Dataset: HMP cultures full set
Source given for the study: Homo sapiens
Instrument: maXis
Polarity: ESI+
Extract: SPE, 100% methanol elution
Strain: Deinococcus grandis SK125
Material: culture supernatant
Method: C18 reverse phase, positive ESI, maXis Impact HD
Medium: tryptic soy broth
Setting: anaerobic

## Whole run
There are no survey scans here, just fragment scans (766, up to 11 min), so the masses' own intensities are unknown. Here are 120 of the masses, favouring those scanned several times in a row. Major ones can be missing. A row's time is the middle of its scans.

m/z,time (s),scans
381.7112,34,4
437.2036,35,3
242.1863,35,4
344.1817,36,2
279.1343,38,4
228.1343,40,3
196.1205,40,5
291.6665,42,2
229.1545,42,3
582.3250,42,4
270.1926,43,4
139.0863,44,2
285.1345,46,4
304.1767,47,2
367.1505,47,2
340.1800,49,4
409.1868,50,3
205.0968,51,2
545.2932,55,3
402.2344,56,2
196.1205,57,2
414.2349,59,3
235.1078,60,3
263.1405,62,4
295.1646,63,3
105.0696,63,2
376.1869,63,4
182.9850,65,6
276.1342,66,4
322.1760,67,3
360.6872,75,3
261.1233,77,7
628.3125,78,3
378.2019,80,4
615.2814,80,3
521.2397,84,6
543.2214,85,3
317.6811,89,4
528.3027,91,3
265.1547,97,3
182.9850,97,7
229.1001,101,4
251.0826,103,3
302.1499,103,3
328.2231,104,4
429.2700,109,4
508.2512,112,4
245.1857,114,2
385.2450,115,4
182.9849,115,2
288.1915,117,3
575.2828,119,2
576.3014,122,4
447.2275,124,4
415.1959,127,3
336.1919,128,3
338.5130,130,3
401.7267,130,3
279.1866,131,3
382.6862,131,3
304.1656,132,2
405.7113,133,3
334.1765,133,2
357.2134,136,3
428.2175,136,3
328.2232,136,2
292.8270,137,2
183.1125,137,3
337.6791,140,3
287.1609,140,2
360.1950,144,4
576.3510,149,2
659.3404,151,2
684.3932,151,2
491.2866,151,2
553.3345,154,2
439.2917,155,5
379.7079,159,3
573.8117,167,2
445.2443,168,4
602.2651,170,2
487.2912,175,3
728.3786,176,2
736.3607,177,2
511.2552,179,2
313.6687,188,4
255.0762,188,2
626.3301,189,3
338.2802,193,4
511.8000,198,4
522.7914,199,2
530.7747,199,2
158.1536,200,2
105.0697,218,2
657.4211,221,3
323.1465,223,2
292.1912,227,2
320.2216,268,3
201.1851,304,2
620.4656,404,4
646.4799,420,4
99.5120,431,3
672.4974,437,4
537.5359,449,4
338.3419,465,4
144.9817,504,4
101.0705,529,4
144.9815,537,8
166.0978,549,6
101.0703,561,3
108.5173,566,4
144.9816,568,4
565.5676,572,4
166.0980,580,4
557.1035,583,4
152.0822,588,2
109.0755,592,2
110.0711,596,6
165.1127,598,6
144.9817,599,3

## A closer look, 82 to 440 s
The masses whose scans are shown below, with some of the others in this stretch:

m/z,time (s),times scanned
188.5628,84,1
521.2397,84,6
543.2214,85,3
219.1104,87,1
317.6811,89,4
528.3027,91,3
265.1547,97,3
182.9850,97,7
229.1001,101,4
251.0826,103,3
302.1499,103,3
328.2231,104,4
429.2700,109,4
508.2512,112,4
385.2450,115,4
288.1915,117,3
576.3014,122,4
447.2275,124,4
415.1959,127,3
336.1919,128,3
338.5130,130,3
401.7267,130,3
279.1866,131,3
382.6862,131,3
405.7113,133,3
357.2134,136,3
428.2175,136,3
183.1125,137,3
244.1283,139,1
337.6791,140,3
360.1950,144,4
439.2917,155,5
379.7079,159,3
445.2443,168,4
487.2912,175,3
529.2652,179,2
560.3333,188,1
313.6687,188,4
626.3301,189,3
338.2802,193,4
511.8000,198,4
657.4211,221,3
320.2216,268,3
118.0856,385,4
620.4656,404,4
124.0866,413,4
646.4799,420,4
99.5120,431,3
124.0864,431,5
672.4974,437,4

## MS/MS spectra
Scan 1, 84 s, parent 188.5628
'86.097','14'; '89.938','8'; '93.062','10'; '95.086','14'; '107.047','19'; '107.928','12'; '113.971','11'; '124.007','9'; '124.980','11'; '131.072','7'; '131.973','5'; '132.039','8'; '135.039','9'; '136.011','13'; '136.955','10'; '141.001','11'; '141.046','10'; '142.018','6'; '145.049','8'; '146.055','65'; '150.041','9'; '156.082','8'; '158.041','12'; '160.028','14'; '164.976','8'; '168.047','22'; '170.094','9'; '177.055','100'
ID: Unknown.

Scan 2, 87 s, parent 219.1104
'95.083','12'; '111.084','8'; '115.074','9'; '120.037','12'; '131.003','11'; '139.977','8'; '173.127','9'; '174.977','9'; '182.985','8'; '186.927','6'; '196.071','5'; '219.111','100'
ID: Ion formula probably C10H16N2NaO2+. Another ion of the same compound would help confirm this.

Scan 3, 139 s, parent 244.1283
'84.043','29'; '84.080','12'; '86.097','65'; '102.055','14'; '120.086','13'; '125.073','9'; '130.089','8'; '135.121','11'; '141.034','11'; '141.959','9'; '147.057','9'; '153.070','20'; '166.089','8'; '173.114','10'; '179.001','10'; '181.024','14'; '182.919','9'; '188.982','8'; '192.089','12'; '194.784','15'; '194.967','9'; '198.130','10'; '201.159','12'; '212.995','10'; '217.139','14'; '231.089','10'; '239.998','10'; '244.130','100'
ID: Low-mass fragments fit 102.055 C4H8NO2+, 86.097 C5H12N+, 84.080 C5H10N+.

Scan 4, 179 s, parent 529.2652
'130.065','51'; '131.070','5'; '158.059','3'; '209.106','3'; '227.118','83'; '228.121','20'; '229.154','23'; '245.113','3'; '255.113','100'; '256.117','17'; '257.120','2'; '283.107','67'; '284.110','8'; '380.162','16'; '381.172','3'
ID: Ion formula C27H37N4O7+; adduct and structure open. Another ion of the same compound would help confirm this.
Peak assignments:
  130.065 C9H8N+
  227.118 C14H15N2O+
  229.154 C11H21N2O3+
  255.113 C15H15N2O2+
  283.107 C16H15N2O3+

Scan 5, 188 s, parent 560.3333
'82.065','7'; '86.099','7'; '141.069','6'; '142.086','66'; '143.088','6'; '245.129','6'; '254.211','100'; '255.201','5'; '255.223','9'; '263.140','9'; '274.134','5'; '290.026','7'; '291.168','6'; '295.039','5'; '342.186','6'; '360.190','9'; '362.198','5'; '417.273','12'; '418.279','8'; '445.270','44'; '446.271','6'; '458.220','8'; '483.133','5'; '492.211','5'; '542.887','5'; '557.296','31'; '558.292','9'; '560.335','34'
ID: Ion formula probably C30H46N3O7+. Likely class: Benzene and substituted derivatives.
Ranked candidates for C30H45N3O7 [M+H]+:
  COC1CCCN(C(=O)N(CC(C)C)CC(O)C(Cc2ccccc2)NC(=O)OC2C3COC4OCC2C4C3)C1, p=0.06
  C=C1CC2COOCC1C2OC(=O)NC(Cc1ccccc1)C(O)CN(CC(C)C)C(=O)N1CCCC(OC)C1, p=0.05
  COC1CCN(C(=O)N(CC(C)C)CC(O)C(Cc2ccccc2)NC(=O)OC2C3COC4OCC2C4C3)CC1, p=0.03
  not listed, p=0.86
Peak assignments:
  82.065 C5H8N+
  141.069 C11H9+
  142.086 C7H12NO2+
  245.129 C14H17N2O2+
  254.211 C15H28NO2+
  291.168 C16H23N2O3+
  360.190 C19H26N3O4+
  362.198 C20H28NO5+
  417.273 C24H37N2O4+
  418.279 C21H40NO7+
  445.270 C25H37N2O5+
  560.335 C30H46N3O7+ precursor

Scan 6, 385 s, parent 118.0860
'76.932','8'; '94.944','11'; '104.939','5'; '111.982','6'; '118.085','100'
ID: Ion formula C5H12NO2+; adduct and structure open.

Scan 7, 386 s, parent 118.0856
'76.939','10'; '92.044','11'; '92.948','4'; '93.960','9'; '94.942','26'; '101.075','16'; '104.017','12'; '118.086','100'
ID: Ion formula C5H12NO2+; adduct and structure open. A better scan would help confirm this.

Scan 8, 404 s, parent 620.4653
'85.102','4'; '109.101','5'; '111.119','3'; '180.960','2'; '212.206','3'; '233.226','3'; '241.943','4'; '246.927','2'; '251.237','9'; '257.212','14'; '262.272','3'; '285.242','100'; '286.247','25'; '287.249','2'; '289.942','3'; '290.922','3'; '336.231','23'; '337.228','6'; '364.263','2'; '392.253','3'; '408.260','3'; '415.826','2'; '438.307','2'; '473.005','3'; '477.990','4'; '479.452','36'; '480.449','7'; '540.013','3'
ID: Likely the lipid PE O-28:1 (C33H66NO7P, [M+H]+).
Peak assignments:
  109.101 C8H13+
  251.237 C17H31O+
  257.212 C15H29O3+
  285.242 C17H33O3+

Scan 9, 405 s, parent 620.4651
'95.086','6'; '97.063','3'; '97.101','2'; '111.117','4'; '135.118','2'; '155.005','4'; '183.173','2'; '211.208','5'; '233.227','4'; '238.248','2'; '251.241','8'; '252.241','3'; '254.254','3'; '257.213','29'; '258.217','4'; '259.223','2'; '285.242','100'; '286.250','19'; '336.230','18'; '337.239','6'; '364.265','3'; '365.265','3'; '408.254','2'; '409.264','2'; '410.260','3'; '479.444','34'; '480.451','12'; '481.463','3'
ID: Ion C33H67NO7P+, likely [M+H]+ of C33H66NO7P; structure open. Likely class: Glycerophospholipids.
Peak assignments:
  95.086 C7H11+
  111.117 C8H15+
  257.213 C18H27N+•
  285.242 C17H33O3+
  479.444 C31H59O3+

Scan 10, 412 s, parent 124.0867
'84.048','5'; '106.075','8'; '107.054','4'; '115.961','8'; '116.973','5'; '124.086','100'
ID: Ion C6H10N3+, likely [M+H]+ of C6H9N3; structure open.

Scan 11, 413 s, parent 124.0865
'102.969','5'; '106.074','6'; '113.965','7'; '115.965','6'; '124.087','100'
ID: Ion formula probably C6H10N3+.

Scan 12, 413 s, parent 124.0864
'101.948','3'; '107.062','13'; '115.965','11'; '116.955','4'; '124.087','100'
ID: Ion formula probably C6H10N3+.

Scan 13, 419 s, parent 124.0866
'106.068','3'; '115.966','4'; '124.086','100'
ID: Ion formula C6H10N3+; adduct and structure open. A better scan would help confirm this.

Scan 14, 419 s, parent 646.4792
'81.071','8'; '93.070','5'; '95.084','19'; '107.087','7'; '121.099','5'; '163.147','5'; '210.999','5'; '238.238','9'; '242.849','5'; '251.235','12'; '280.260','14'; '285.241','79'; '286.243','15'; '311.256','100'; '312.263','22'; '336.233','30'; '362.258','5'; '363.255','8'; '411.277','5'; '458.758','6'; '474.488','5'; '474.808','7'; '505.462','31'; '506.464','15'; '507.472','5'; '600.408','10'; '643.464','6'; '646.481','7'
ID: Ion C35H69NO7P+, likely [M+H]+ of C35H68NO7P; structure open. Likely class: Glycerophospholipids.
Peak assignments:
  81.071 C6H9+
  93.070 C7H9+
  163.147 C12H19+
  210.999 C5H8O7P+
  251.235 C17H31O+
  285.241 C17H33O3+
  311.256 C19H35O3+
  336.233 C23H30NO+
  505.462 C33H61O3+
  507.472 C33H63O3+
  646.481 C35H69NO7P+ precursor

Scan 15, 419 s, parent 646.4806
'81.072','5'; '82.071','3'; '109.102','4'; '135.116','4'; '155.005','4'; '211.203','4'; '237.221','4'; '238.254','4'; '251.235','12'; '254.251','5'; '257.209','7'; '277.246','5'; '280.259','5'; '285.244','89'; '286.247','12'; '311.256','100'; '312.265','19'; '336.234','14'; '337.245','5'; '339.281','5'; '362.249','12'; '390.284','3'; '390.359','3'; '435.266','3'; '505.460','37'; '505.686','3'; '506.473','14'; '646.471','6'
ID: Ion C35H69NO7P+, likely [M+H]+ of C35H68NO7P; structure open. Likely class: Glycerophospholipids.
Peak assignments:
  135.116 C10H15+
  237.221 C16H29O+
  238.254 C16H32N+
  251.235 C17H31O+
  257.209 C15H29O3+
  311.256 C19H35O3+
  505.460 C33H61O3+
  646.471 C35H69NO7P+ precursor

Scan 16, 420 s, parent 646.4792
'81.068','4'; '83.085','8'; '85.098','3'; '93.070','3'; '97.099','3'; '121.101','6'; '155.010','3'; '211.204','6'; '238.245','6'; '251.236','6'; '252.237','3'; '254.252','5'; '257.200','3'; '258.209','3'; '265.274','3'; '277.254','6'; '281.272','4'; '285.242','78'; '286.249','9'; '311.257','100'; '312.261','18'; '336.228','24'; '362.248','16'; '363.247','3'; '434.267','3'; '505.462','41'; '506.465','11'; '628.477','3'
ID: Ion C35H69NO7P+, likely [M+H]+ of C35H68NO7P; structure open. Likely class: Glycerophospholipids.
Peak assignments:
  83.085 C6H11+
  121.101 C9H13+
  211.204 C14H27O+
  251.236 C17H31O+
  277.254 C19H33O+
  285.242 C17H33O3+
  311.257 C19H35O3+
  336.228 C16H35NO4P+
  505.462 C33H61O3+

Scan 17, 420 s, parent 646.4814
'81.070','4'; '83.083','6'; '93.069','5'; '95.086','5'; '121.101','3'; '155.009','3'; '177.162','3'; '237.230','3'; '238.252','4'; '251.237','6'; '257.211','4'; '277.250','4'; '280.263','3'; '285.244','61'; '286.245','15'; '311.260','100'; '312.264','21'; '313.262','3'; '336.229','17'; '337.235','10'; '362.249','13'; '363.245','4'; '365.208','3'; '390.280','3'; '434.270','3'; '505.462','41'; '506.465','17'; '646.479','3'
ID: Ion C35H69NO7P+, likely [M+H]+ of C35H68NO7P; structure open. Likely class: Glycerophospholipids.
Peak assignments:
  81.070 C6H9+
  93.069 C7H9+
  95.086 C7H11+
  251.237 C17H31O+
  257.211 C15H29O3+
  277.250 C19H33O+
  285.244 C20H31N+•
  311.260 C22H33N+•
  337.235 C20H33O4+
  505.462 C33H61O3+
  646.479 C35H69NO7P+ precursor

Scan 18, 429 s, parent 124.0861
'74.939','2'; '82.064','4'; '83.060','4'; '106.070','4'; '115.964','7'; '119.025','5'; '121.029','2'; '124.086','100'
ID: Ion formula C6H10N3+; adduct and structure open. A better scan would help confirm this.

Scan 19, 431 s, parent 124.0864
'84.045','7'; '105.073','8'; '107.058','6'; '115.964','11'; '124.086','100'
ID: Ion formula C6H10N3+; adduct and structure open. A better scan would help confirm this.

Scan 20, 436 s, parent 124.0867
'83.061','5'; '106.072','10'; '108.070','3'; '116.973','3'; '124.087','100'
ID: Ion formula probably C6H10N3+.

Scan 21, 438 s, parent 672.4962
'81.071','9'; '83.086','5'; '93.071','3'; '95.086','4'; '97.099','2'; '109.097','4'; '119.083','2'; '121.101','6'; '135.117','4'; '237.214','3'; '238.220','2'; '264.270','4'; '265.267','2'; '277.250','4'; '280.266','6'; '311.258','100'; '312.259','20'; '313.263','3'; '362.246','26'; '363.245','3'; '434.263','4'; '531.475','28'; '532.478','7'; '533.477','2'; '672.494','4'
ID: Lipid PE O-32:3 (C37H70NO7P, [M+H]+); chains and positions are not fixed.
Peak assignments:
  83.086 C6H11+
  121.101 C9H13+
  277.250 C19H33O+
  311.258 C19H35O3+
  531.475 C35H63O3+
  672.494 C37H71NO7P+ precursor

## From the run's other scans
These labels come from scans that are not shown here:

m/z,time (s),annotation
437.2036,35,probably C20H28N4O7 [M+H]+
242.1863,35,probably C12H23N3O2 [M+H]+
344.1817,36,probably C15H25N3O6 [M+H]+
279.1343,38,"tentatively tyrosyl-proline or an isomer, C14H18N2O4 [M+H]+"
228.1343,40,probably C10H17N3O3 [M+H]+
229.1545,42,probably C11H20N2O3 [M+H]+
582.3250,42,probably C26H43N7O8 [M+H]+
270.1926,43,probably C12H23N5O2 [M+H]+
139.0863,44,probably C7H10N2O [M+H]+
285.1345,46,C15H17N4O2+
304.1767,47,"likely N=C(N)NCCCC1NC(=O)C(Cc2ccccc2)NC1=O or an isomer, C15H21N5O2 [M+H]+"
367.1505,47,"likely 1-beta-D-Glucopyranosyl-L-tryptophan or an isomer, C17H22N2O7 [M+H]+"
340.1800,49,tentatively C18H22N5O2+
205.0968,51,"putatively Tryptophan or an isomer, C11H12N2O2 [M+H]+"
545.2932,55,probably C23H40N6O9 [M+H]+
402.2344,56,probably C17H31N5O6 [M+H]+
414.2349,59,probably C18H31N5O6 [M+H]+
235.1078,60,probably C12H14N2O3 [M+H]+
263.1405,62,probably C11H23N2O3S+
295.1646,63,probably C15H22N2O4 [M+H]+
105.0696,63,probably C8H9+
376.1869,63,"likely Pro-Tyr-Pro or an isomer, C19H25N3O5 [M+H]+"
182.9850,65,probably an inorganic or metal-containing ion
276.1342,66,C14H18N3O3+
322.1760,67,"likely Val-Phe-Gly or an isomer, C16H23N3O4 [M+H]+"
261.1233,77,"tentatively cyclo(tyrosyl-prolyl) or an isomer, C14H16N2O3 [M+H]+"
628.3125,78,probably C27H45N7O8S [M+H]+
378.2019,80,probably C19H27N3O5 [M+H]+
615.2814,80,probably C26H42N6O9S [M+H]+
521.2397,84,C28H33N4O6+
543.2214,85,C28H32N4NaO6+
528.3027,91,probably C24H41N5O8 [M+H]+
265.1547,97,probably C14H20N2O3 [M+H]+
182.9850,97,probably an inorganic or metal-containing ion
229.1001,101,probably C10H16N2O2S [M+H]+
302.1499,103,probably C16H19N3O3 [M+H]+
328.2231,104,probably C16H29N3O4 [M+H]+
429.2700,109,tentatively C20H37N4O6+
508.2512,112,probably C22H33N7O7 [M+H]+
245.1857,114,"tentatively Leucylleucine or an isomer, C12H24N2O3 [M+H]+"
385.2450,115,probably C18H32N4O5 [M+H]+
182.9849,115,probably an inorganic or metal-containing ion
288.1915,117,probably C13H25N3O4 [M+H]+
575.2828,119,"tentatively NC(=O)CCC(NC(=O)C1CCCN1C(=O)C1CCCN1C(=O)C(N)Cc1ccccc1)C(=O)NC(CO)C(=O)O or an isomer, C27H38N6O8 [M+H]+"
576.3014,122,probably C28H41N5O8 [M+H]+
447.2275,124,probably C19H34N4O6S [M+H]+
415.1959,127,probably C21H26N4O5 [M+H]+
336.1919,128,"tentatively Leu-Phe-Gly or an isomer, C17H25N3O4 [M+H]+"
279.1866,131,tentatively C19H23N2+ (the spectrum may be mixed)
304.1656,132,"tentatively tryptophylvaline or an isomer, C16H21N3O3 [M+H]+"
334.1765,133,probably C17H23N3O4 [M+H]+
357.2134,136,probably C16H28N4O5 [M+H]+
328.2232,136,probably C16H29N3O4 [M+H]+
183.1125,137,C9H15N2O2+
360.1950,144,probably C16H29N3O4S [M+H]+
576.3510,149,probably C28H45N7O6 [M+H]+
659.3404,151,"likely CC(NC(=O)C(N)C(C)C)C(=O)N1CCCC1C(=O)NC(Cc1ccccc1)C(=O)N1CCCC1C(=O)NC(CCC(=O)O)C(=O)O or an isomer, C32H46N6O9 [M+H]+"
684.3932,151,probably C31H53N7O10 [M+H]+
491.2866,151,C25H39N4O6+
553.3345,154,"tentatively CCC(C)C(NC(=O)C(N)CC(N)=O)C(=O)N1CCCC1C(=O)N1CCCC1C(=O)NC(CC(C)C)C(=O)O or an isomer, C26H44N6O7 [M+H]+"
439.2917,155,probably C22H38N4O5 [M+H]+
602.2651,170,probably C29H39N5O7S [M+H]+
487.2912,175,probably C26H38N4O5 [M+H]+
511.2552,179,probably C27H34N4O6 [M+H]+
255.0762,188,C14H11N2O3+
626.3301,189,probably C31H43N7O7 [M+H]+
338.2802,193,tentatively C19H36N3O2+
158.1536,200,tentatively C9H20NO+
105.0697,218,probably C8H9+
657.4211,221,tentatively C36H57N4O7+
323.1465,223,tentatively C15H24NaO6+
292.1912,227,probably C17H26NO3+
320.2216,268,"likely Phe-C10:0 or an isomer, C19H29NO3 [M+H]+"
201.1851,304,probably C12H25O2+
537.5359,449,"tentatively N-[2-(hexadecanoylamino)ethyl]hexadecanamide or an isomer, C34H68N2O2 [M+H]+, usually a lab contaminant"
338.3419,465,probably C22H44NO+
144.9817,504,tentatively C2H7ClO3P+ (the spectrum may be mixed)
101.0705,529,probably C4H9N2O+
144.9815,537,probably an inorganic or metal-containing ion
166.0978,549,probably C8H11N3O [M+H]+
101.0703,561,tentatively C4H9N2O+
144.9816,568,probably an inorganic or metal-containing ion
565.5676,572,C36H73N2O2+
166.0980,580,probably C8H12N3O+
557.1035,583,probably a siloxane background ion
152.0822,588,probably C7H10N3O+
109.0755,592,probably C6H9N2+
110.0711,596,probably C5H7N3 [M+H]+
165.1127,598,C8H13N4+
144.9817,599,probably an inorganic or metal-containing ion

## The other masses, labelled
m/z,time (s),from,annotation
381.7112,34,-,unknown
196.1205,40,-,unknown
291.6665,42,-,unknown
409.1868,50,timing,probably [2M+H]+ of the molecule that gives 205.0968 (putatively Tryptophan or an isomer)
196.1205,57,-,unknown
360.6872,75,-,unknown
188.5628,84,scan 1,unknown
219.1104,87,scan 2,tentatively C10H16N2NaO2+
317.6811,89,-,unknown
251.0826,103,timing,probably [M+Na]+ of the molecule that gives 229.1001 (C10H16N2O2S)
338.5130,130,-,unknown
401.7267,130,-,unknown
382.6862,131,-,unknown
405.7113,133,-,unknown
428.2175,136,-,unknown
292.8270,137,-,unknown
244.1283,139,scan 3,unknown
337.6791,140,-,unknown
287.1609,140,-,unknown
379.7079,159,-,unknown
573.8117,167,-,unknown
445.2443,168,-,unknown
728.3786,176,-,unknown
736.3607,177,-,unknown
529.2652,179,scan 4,probably C27H37N4O7+
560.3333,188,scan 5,tentatively C30H46N3O7+
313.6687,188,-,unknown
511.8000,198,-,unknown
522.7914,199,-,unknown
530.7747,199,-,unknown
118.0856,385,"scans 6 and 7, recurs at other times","probably C5H12NO2+ (perhaps background, or a peak's tail)"
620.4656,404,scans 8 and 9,"likely PE O-28:1, C33H66NO7P [M+H]+"
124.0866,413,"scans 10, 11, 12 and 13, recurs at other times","probably C6H9N3 [M+H]+ (perhaps background, or a peak's tail)"
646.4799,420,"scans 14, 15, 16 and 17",probably C35H68NO7P [M+H]+
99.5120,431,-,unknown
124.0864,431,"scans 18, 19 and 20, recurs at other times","probably C6H10N3+ (perhaps background, or a peak's tail)"
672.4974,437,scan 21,"PE O-32:3, C37H70NO7P [M+H]+"
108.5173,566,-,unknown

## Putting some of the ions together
- At 51 s, 2 masses probably come from one molecule, putatively Tryptophan or an isomer (C11H12N2O2): 205.0968 [M+H]+ and 409.1868 [2M+H]+.
- At 101 s, 2 masses probably come from one molecule, C10H16N2O2S: 229.1001 [M+H]+ and 251.0826 [M+Na]+.